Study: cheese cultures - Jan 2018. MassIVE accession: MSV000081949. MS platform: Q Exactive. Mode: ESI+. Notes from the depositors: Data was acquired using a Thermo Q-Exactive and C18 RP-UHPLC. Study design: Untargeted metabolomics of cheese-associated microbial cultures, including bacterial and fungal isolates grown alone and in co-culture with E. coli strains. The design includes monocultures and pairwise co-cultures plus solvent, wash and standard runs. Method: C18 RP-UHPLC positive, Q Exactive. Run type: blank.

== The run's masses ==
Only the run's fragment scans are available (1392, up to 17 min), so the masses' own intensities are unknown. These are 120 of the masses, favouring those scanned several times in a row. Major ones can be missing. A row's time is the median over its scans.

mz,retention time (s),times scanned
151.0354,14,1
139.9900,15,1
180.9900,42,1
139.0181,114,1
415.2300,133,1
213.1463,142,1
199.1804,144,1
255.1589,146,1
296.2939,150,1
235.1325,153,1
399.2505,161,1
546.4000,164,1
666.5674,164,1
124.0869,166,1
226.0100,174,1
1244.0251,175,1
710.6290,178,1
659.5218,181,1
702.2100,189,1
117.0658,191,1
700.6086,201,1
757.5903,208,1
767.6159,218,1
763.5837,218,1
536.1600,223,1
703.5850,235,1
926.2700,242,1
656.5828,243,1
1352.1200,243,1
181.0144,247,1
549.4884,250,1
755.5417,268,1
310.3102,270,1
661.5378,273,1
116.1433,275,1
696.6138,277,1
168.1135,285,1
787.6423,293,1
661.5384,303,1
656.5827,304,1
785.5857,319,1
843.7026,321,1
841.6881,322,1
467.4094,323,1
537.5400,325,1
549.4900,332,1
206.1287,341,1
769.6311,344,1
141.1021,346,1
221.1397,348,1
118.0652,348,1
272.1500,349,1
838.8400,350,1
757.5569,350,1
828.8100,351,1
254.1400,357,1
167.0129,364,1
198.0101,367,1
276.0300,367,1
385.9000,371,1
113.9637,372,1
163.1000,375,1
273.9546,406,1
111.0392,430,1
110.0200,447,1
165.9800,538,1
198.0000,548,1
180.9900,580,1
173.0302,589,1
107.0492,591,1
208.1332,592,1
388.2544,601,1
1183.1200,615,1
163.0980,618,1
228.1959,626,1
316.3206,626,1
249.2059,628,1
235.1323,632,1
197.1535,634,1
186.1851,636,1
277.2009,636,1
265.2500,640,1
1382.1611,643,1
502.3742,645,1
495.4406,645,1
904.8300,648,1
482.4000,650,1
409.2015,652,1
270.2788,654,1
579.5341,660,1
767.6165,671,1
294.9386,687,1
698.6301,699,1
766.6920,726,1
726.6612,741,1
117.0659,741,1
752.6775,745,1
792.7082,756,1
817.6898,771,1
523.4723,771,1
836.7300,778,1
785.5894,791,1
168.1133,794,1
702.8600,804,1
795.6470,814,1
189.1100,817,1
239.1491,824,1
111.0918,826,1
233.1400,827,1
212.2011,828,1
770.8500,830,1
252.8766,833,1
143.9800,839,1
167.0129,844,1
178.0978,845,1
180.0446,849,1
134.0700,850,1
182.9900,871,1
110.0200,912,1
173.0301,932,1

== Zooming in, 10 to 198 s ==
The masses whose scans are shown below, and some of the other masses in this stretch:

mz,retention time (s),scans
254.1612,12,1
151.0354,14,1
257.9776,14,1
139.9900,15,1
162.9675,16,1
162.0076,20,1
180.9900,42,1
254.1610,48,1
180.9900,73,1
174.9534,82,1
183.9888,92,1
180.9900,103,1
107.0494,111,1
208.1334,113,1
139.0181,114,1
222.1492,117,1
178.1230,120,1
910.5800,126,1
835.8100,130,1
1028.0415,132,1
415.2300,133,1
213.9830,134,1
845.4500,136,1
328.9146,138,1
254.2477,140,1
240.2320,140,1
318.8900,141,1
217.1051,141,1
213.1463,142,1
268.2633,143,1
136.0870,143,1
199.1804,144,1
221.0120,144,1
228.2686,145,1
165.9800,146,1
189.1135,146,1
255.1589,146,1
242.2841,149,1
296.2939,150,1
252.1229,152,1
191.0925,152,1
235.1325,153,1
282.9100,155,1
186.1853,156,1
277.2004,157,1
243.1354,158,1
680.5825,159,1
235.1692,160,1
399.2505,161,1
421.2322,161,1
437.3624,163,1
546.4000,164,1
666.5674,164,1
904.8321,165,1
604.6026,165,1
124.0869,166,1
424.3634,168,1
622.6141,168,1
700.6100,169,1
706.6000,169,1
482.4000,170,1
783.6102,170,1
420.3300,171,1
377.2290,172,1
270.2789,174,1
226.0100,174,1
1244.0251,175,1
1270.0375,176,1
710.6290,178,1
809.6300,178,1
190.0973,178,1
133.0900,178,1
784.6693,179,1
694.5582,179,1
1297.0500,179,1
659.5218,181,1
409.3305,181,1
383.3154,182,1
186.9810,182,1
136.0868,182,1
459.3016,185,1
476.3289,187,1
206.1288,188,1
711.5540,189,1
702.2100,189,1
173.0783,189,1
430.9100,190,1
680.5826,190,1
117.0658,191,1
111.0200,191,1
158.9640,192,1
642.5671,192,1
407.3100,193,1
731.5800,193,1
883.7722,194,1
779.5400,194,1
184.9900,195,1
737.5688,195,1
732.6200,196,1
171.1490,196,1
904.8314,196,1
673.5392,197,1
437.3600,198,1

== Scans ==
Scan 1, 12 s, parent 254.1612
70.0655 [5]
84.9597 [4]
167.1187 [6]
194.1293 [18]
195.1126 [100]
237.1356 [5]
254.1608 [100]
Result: Ion C11H20N5O2+, likely [M+H]+ of C11H19N5O2; structure open. (p = 0.96).
Peaks:
  70.0655 C4H8N+
  167.1187 C9H15N2O+ loss of C2H5N3O
  194.1293 C10H16N3O+ loss of CH4N2O
  195.1126 C10H15N2O2+ loss of CH5N3
  237.1356 C11H17N4O2+ loss of NH3
  254.1608 C11H20N5O2+ precursor
Structure candidates for C11H19N5O2 [M+H]+, most likely first:
  Verpacamide A, NC(N)=NCCCC1NC(=O)C2CCCN2C1=O (35%)
  not listed (65%)

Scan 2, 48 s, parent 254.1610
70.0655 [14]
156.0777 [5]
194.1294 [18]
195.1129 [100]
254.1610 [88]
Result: Ion C11H20N5O2+, likely [M+H]+ of C11H19N5O2; structure open. (p = 0.95). Likely class: Carboxylic acids and derivatives.
Peaks:
  70.0655 C4H8N+
  156.0777 C6H10N3O2+ loss of C5H10N2
  194.1294 C10H16N3O+ loss of CH4N2O
  195.1129 C10H15N2O2+ loss of CH5N3
  254.1610 C11H20N5O2+ precursor
Structure candidates for C11H19N5O2 [M+H]+, most likely first:
  Verpacamide A, NC(N)=NCCCC1NC(=O)C2CCCN2C1=O (35%)
  not listed (65%)

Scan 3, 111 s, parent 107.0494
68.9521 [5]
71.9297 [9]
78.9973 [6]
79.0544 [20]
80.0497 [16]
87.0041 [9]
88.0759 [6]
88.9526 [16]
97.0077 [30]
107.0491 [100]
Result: Ion formula probably C7H7O+.

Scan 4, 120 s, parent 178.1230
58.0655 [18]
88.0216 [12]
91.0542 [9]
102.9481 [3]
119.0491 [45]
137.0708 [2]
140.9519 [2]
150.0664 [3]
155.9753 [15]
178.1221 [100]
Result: The ion is C11H16NO+. (p = 1.00).
Peaks:
  58.0655 C3H8N+
  91.0542 C7H7+ loss of C4H9NO
  119.0491 C8H7O+ loss of C3H9N
  178.1221 C11H16NO+ precursor
Structure candidates for C11H16NO [M]+, most likely first:
  trimethyl(phenacyl)azanium, C[N+](C)(C)CC(=O)c1ccccc1 (23%)
  (3-formylphenyl)methyl-trimethylazanium, C[N+](C)(C)Cc1cccc(C=O)c1 (18%)
  (2-formylphenyl)methyl-trimethylazanium, C[N+](C)(C)Cc1ccccc1C=O (17%)
  (4-formylphenyl)methyl-trimethylazanium, C[N+](C)(C)Cc1ccc(C=O)cc1 (4%)
  not listed (38%)

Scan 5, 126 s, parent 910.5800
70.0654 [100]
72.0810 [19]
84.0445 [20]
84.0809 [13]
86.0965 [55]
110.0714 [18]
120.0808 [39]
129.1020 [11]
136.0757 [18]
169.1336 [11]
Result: By mass alone: 169.1336 C9H17N2O+, 136.0757 C8H10NO+, 120.0808 C8H10N+, 86.0965 C5H12N+, 84.0809 C5H10N+, 84.0445 C4H6NO+, 72.0810 C4H10N+, 70.0654 C4H8N+. No formula scored well. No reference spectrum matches.

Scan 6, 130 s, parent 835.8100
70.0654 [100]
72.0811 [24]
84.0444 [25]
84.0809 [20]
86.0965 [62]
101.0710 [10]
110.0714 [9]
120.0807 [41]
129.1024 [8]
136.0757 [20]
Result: By mass alone: 136.0757 C8H10NO+, 129.1024 C6H13N2O+, 120.0807 C8H10N+, 101.0710 C4H9N2O+, 86.0965 C5H12N+, 84.0809 C5H10N+, 84.0444 C4H6NO+, 72.0811 C4H10N+, 70.0654 C4H8N+. No formula scored well. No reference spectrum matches.

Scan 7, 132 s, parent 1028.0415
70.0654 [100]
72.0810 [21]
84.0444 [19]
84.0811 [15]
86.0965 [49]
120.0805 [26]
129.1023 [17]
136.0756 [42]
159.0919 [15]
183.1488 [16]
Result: By mass alone: 159.0919 C10H11N2+, 136.0756 C8H10NO+, 129.1023 C6H13N2O+, 120.0805 C8H10N+, 86.0965 C5H12N+, 84.0811 C5H10N+, 84.0444 C4H6NO+, 72.0810 C4H10N+, 70.0654 C4H8N+. No formula scored well. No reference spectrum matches.

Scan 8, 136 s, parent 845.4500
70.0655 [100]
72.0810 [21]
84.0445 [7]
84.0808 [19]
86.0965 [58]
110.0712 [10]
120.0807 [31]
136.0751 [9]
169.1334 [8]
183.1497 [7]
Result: By mass alone: 120.0807 C8H10N+, 110.0712 C5H8N3+, 86.0965 C5H12N+, 84.0808 C5H10N+, 84.0445 C4H6NO+, 72.0810 C4H10N+, 70.0655 C4H8N+. No formula scored well. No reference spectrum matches.

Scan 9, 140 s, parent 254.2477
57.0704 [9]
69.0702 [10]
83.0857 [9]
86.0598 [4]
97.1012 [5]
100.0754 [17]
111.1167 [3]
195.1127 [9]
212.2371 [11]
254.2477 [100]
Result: The ion is C16H32NO+. (p = 0.99).
Peaks:
  57.0704 C4H9+
  69.0702 C5H9+
  83.0857 C6H11+
  86.0598 C4H8NO+
  97.1012 C7H13+
  100.0754 C5H10NO+
  111.1167 C8H15+
  212.2371 C14H30N+ loss of C2H2O
  254.2477 C16H32NO+ precursor
Structure candidates, most likely first:
  N-(3-hydroxytetradecan-2-yl)acetamide, CCCCCCCCCCCC(O)C(C)NC(C)=O as [M+H-H2O]+ (21%)
  N-tetradec-1-enylacetamide, CCCCCCCCCCCCC=CNC(C)=O as [M+H]+ (6%)
  not listed (73%)

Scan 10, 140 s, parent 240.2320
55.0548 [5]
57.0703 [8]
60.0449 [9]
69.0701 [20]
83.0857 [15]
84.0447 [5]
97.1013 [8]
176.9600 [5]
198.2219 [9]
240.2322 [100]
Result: The ion is C15H30NO+. (p = 1.00).
Peaks:
  55.0548 C4H7+
  57.0703 C4H9+
  60.0449 C2H6NO+
  69.0701 C5H9+
  83.0857 C6H11+
  84.0447 C4H6NO+
  97.1013 C7H13+
  198.2219 C13H28N+ loss of C2H2O
  240.2322 C15H30NO+ precursor

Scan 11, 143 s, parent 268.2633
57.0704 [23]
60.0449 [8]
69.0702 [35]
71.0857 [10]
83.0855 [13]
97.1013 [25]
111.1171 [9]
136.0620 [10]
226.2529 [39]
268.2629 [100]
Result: The ion is C17H34NO+. (p = 1.00).
Peaks:
  57.0704 C4H9+
  60.0449 C2H6NO+
  69.0702 C5H9+
  71.0857 C5H11+
  83.0855 C6H11+
  97.1013 C7H13+
  111.1171 C8H15+
  226.2529 C15H32N+ loss of C2H2O
  268.2629 C17H34NO+ precursor

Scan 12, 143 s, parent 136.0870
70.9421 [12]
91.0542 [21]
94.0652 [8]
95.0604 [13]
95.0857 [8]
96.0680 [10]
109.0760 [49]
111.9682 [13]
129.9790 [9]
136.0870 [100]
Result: The ion is C7H10N3+. (p = 1.00).
Peaks:
  94.0652 C6H8N+ loss of CH2N2
  95.0604 C5H7N2+ loss of C2H3N
  109.0760 C6H9N2+ loss of HCN
  136.0870 C7H10N3+ precursor

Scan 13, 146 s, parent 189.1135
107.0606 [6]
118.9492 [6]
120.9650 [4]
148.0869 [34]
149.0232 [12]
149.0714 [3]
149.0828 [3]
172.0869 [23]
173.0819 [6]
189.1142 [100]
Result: The ion is C10H13N4+. (p = 0.99).
Peaks:
  107.0606 C6H7N2+ loss of C4H6N2
  148.0869 C8H10N3+ loss of C2H3N
  149.0828 C7H9N4+ loss of C3H4
  172.0869 C10H10N3+ loss of NH3
  173.0819 C9H9N4+ loss of CH4
  189.1142 C10H13N4+ precursor

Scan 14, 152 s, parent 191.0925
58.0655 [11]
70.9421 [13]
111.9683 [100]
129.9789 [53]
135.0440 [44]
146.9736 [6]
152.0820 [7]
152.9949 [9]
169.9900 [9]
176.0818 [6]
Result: Ion formula probably C9H11N4O+. This spectrum alone may not be enough to confirm it. Much of the strong signal is not assigned to this ion.

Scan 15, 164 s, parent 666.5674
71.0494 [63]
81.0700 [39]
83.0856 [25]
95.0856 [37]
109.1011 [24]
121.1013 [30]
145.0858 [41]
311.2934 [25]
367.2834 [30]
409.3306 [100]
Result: Ion formula probably C40H76NO6+.
Peaks:
  71.0494 C4H7O+
  81.0700 C6H9+
  83.0856 C6H11+
  95.0856 C7H11+
  109.1011 C8H13+
  121.1013 C9H13+
  145.0858 C7H13O3+
  311.2934 C20H39O2+
  367.2834 C22H39O4+
  409.3306 C25H45O4+

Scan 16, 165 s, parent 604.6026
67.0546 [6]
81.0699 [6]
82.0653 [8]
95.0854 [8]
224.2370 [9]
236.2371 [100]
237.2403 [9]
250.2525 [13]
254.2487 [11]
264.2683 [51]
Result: Level 3: Cer 40:1;O2 | C40H79NO3 | [M+H-H2O]+.
Peaks:
  67.0546 C5H7+
  81.0699 C6H9+
  82.0653 C5H8N+
  95.0854 C7H11+
  224.2370 C15H30N+
  236.2371 C16H30N+
  250.2525 C17H32N+
  254.2487 C16H32NO+
  264.2683 C18H34N+

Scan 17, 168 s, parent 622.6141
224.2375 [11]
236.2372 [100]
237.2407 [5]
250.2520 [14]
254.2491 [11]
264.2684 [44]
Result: Ion C40H80NO3+, likely [M+H]+ of C40H79NO3; structure open. (p = 0.96).
Peaks:
  224.2375 C15H30N+
  236.2372 C16H30N+
  250.2520 C17H32N+
  254.2491 C16H32NO+
  264.2684 C18H34N+

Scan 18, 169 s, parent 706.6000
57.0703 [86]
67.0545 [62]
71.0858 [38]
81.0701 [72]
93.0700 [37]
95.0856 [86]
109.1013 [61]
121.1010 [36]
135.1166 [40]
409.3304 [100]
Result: triacylglycerol; TG 40:3; C43H76O6; [M+NH4]+.
Peaks:
  57.0703 C4H9+
  67.0545 C5H7+
  71.0858 C5H11+
  81.0701 C6H9+
  93.0700 C7H9+
  95.0856 C7H11+
  109.1013 C8H13+
  121.1010 C9H13+
  135.1166 C10H15+
  409.3304 C25H45O4+

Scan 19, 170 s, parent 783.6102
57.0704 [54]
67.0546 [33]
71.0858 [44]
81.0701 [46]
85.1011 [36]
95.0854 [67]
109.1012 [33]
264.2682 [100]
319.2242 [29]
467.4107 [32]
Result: By mass alone: 109.1012 C8H13+, 95.0854 C7H11+, 85.1011 C6H13+, 81.0701 C6H9+, 71.0858 C5H11+, 67.0546 C5H7+, 57.0704 C4H9+. No formula scored well. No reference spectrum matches.

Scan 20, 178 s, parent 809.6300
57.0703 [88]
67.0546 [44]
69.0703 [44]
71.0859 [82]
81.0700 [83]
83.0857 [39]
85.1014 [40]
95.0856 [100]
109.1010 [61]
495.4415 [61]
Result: By mass alone: 109.1010 C8H13+, 95.0856 C7H11+, 85.1014 C6H13+, 83.0857 C6H11+, 81.0700 C6H9+, 71.0859 C5H11+, 69.0703 C5H9+, 67.0546 C5H7+, 57.0703 C4H9+. No formula scored well. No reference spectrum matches.

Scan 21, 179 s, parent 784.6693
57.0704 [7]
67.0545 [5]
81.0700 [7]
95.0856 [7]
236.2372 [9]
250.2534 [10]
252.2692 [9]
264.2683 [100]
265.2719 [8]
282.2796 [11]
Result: Lipid: HexCer 18:1;O2/22:0 (C46H89NO8, [M+H]+).
Peaks:
  57.0704 C4H9+
  67.0545 C5H7+
  81.0700 C6H9+
  95.0856 C7H11+
  236.2372 C16H30N+
  250.2534 C17H32N+
  252.2692 C17H34N+
  264.2683 C18H34N+
  282.2796 C18H36NO+

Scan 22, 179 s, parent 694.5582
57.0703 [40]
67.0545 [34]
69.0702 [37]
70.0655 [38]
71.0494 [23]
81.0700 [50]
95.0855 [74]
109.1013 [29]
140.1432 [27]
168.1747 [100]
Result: By mass alone: 168.1747 C11H22N+, 140.1432 C9H18N+, 109.1013 C8H13+, 95.0855 C7H11+, 81.0700 C6H9+, 71.0494 C4H7O+, 70.0655 C4H8N+, 69.0702 C5H9+, 67.0545 C5H7+, 57.0703 C4H9+. Candidate ion formulas, none certain: C41H76NO7+ 0.19. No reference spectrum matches.

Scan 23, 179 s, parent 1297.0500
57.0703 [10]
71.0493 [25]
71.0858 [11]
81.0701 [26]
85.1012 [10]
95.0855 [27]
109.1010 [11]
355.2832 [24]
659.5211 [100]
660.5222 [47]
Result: By mass alone: 109.1010 C8H13+, 95.0855 C7H11+, 85.1012 C6H13+, 81.0701 C6H9+, 71.0858 C5H11+, 71.0493 C4H7O+, 57.0703 C4H9+. No formula scored well. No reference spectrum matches.

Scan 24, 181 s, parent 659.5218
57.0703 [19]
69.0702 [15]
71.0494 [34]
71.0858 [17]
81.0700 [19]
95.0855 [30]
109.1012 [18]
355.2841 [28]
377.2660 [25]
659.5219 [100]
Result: The ion is C39H72NaO6+. (p = 0.99). Likely class: Glycerolipids.
Peaks:
  57.0703 C4H9+
  69.0702 C5H9+
  71.0494 C4H7O+
  71.0858 C5H11+
  81.0700 C6H9+
  95.0855 C7H11+
  109.1012 C8H13+
  355.2841 C21H39O4+
  377.2660 C21H38NaO4+
  659.5219 C39H72NaO6+ precursor

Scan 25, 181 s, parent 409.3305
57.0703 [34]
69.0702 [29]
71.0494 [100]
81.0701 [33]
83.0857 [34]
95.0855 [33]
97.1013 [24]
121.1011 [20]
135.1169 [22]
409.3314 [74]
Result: The ion is C25H45O4+. (p = 0.98).
Peaks:
  57.0703 C4H9+
  69.0702 C5H9+
  71.0494 C4H7O+
  81.0701 C6H9+
  83.0857 C6H11+
  95.0855 C7H11+
  97.1013 C7H13+
  121.1011 C9H13+
  135.1169 C10H15+
  409.3314 C25H45O4+ precursor

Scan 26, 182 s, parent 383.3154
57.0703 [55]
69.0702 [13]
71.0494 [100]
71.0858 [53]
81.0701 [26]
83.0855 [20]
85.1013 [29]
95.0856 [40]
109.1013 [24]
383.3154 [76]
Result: Ion C23H43O4+, likely [M+H-H2O]+ of C23H44O5; structure open. (p = 0.82). Likely class: Glycerolipids.
Peaks:
  57.0703 C4H9+
  69.0702 C5H9+
  71.0494 C4H7O+
  71.0858 C5H11+
  81.0701 C6H9+
  83.0855 C6H11+
  85.1013 C6H13+
  95.0856 C7H11+
  109.1013 C8H13+
  383.3154 C23H43O4+ precursor

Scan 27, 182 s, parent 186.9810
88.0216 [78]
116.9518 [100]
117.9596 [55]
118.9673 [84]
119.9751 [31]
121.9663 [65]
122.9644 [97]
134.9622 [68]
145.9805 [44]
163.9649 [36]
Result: Likely inorganic or metal-containing ion. (p = 0.80)

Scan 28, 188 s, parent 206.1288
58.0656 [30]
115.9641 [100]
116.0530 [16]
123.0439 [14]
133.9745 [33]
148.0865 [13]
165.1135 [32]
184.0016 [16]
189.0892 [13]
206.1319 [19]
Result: By mass alone: 165.1135 C8H13N4+, 148.0865 C8H10N3+, 58.0656 C3H8N+. No formula scored well. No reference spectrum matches.

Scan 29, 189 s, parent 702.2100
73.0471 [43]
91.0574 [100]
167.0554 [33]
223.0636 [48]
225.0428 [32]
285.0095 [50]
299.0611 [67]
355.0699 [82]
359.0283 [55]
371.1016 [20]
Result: Likely siloxane background ion. (p = 0.95)

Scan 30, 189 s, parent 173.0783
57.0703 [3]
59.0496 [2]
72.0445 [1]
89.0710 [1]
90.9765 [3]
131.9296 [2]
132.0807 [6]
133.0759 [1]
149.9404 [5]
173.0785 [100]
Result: Ion formula probably C6H14NaO4+. This spectrum alone may not be enough to confirm it.

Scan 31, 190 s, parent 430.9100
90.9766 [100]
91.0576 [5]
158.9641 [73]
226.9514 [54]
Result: Likely salt cluster ion. (p = 0.80)

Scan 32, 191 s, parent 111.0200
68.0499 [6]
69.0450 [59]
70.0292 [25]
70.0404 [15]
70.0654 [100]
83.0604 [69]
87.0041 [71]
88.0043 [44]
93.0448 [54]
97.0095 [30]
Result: No formula scored well. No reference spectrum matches.

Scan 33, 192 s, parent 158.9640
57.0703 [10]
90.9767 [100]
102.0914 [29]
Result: Likely salt cluster ion. (p = 0.80)

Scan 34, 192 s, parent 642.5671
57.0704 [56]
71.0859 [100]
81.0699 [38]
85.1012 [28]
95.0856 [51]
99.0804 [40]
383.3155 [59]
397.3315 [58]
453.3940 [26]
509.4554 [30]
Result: triacylglycerol; TG 35:0; C38H72O6; [M+NH4]+.
Peaks:
  57.0704 C4H9+
  71.0859 C5H11+
  81.0699 C6H9+
  85.1012 C6H13+
  95.0856 C7H11+
  99.0804 C6H11O+
  383.3155 C23H43O4+
  397.3315 C24H45O4+
  453.3940 C28H53O4+
  509.4554 C32H61O4+

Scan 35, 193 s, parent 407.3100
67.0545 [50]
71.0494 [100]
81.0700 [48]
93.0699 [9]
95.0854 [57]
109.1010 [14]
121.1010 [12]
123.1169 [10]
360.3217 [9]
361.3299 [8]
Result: By mass alone: 123.1169 C9H15+, 121.1010 C9H13+, 109.1010 C8H13+, 95.0854 C7H11+, 93.0699 C7H9+, 81.0700 C6H9+, 71.0494 C4H7O+, 67.0545 C5H7+. Candidate ion formulas, none certain: C20H43N2O6+ 0.25. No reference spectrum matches.

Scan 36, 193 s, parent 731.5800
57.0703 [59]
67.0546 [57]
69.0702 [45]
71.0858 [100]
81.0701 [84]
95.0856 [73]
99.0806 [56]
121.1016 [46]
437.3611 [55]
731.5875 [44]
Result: Ion formula probably C43H80NaO7+.
Peaks:
  57.0703 C4H9+
  67.0546 C5H7+
  69.0702 C5H9+
  71.0858 C5H11+
  81.0701 C6H9+
  95.0856 C7H11+
  99.0806 C6H11O+
  121.1016 C9H13+
  731.5875 C43H80NaO7+ precursor

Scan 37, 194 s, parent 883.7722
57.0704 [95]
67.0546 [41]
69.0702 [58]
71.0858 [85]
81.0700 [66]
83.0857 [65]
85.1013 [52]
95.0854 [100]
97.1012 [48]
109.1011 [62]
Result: Ion C55H104NaO6+, likely [M+Na]+ of C55H104O6; structure open. (p = 0.90).
Peaks:
  57.0704 C4H9+
  67.0546 C5H7+
  69.0702 C5H9+
  71.0858 C5H11+
  81.0700 C6H9+
  83.0857 C6H11+
  85.1013 C6H13+
  95.0854 C7H11+
  97.1012 C7H13+
  109.1011 C8H13+

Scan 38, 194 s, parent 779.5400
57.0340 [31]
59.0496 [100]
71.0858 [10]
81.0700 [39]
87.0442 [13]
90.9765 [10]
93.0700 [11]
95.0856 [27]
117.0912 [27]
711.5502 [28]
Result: By mass alone: 117.0912 C6H13O2+, 95.0856 C7H11+, 93.0700 C7H9+, 87.0442 C4H7O2+, 81.0700 C6H9+, 71.0858 C5H11+, 59.0496 C3H7O+, 57.0340 C3H5O+. No formula scored well. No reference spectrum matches.

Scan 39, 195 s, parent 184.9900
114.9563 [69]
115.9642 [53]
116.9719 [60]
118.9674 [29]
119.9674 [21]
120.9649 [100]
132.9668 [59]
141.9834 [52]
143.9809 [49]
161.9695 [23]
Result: Likely inorganic or metal-containing ion. (p = 0.80)

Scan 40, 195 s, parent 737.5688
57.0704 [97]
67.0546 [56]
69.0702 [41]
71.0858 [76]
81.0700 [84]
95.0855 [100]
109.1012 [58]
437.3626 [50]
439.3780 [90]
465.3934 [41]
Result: By mass alone: 109.1012 C8H13+, 95.0855 C7H11+, 81.0700 C6H9+, 71.0858 C5H11+, 69.0702 C5H9+, 67.0546 C5H7+, 57.0704 C4H9+. Candidate ion formulas, none certain: C42H77N2O8+ 0.23; C47H77O6+ 0.09. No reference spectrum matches.

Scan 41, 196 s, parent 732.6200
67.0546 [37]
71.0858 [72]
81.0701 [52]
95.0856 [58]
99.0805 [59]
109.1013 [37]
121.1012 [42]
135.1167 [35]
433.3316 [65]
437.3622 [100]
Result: By mass alone: 135.1167 C10H15+, 121.1012 C9H13+, 109.1013 C8H13+, 99.0805 C6H11O+, 95.0856 C7H11+, 81.0701 C6H9+, 71.0858 C5H11+, 67.0546 C5H7+. No formula scored well. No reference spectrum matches.

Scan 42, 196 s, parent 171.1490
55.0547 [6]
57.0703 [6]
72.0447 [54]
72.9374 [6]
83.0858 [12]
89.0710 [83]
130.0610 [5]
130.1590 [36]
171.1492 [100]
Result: Tentatively 3-Cyclohexyl-1,1-dimethylurea, CN(C)C(=O)NC1CCCCC1 or a related isomer (C9H18N2O, [M+H]+). (p = 0.50).
Peaks:
  55.0547 C4H7+
  57.0703 C4H9+
  72.0447 C3H6NO+ loss of C6H13N
  83.0858 C6H11+ loss of C3H8N2O
  89.0710 C3H9N2O+ loss of C6H10
  171.1492 C9H19N2O+ precursor
Structure candidates for C9H18N2O [M+H]+, most likely first:
  3-Cyclohexyl-1,1-dimethylurea, CN(C)C(=O)NC1CCCCC1 (27%)
  not listed (73%)

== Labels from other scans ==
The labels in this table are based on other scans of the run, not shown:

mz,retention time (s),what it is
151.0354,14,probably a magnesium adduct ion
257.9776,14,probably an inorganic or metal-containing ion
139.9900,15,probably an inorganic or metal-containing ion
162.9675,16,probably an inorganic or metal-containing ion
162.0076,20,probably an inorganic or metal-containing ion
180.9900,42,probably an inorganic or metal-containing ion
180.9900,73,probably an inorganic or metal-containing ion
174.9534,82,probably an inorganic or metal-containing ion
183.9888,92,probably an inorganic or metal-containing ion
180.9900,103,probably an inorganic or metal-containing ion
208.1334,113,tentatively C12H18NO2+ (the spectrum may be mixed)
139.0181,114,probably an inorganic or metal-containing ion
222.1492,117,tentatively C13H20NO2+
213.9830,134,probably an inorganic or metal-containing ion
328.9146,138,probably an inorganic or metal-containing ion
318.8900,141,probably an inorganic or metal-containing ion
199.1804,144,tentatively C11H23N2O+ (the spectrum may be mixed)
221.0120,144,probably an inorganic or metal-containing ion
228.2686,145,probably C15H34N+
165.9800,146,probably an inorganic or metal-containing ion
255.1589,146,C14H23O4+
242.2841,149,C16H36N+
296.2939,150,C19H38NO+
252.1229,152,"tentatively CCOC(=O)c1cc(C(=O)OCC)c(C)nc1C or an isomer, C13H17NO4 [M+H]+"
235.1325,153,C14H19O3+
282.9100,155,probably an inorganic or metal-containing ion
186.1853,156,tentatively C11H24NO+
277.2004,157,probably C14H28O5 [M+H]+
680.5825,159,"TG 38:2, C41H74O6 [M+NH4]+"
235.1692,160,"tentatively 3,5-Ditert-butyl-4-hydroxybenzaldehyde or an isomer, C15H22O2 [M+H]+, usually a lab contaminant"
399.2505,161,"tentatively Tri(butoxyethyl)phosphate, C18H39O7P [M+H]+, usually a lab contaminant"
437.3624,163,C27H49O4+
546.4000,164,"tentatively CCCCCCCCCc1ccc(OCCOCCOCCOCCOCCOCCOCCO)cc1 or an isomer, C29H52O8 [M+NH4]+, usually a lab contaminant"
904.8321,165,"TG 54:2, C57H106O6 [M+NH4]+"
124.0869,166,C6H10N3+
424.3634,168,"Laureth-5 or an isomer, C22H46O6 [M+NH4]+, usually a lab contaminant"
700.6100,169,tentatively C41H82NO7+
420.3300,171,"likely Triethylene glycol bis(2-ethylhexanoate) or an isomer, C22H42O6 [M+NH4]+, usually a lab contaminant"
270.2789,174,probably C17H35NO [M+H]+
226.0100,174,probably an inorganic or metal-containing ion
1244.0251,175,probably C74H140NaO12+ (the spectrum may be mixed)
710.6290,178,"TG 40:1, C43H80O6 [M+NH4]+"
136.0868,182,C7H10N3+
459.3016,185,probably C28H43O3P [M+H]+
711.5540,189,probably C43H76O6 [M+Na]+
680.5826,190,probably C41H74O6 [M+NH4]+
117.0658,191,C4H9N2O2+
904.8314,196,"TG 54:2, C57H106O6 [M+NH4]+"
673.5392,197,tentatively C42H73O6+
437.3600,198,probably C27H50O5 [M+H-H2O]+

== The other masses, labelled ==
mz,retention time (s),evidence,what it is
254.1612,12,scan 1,probably C11H19N5O2 [M+H]+
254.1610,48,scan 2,probably C11H19N5O2 [M+H]+
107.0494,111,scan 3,tentatively C7H7O+
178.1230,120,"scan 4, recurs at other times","C11H16NO+ (perhaps background, or a peak's tail)"
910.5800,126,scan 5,unlabelled
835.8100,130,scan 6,unlabelled
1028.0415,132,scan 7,unlabelled
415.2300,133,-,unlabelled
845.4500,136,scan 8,unlabelled
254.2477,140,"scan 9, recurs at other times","C16H32NO+ (perhaps background, or a peak's tail)"
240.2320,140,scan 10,C15H30NO+
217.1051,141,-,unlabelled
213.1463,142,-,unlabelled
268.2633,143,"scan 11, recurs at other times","C17H34NO+ (perhaps background, or a peak's tail)"
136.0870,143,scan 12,C7H10N3+
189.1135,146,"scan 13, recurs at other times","C10H13N4+ (perhaps background, or a peak's tail)"
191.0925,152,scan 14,tentatively C9H11N4O+ (the spectrum may be mixed)
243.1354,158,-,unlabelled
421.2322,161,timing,"probably [M+Na]+ of the molecule that gives 399.2505 (tentatively Tri(butoxyethyl)phosphate), usually a lab contaminant"
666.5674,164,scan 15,tentatively C40H76NO6+
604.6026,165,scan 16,"Cer 40:1;O2, C40H79NO3 [M+H-H2O]+"
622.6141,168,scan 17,probably C40H79NO3 [M+H]+
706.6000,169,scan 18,"TG 40:3, C43H76O6 [M+NH4]+"
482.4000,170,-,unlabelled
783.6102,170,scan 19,unlabelled
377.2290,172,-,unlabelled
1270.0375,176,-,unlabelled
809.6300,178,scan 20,unlabelled
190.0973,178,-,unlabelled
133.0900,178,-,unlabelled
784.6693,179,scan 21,"HexCer 18:1;O2/22:0, C46H89NO8 [M+H]+"
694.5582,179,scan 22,unlabelled
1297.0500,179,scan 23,unlabelled
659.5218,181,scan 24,C39H72NaO6+
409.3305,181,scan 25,C25H45O4+
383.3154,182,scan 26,probably C23H44O5 [M+H-H2O]+
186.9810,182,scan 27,probably an inorganic or metal-containing ion
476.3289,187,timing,probably [M+NH4]+ of the molecule that gives 459.3016 (C28H43O3P)
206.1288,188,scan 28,unlabelled
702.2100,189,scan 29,probably a siloxane background ion
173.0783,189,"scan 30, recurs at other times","tentatively C6H14NaO4+ (perhaps background, or a peak's tail)"
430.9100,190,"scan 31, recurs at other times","probably a salt cluster ion (perhaps background, or a peak's tail)"
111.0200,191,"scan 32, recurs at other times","unlabelled (perhaps background, or a peak's tail)"
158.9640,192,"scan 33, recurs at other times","probably a salt cluster ion (perhaps background, or a peak's tail)"
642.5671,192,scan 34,"TG 35:0, C38H72O6 [M+NH4]+"
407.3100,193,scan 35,unlabelled
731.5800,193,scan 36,tentatively C43H80NaO7+
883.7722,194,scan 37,probably C55H104O6 [M+Na]+
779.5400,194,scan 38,unlabelled
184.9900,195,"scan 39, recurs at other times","probably an inorganic or metal-containing ion (perhaps background, or a peak's tail)"
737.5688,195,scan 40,unlabelled
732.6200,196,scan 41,unlabelled
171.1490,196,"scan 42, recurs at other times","tentatively 3-Cyclohexyl-1,1-dimethylurea or an isomer, C9H18N2O [M+H]+ (perhaps background, or a peak's tail)"

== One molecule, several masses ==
- At 161 s, 2 masses probably come from one molecule, tentatively Tri(butoxyethyl)phosphate (C18H39O7P), usually a lab contaminant: 399.2505 [M+H]+ and 421.2322 [M+Na]+.
- At 185 s, 2 masses probably come from one molecule, C28H43O3P: 459.3016 [M+H]+ and 476.3289 [M+NH4]+.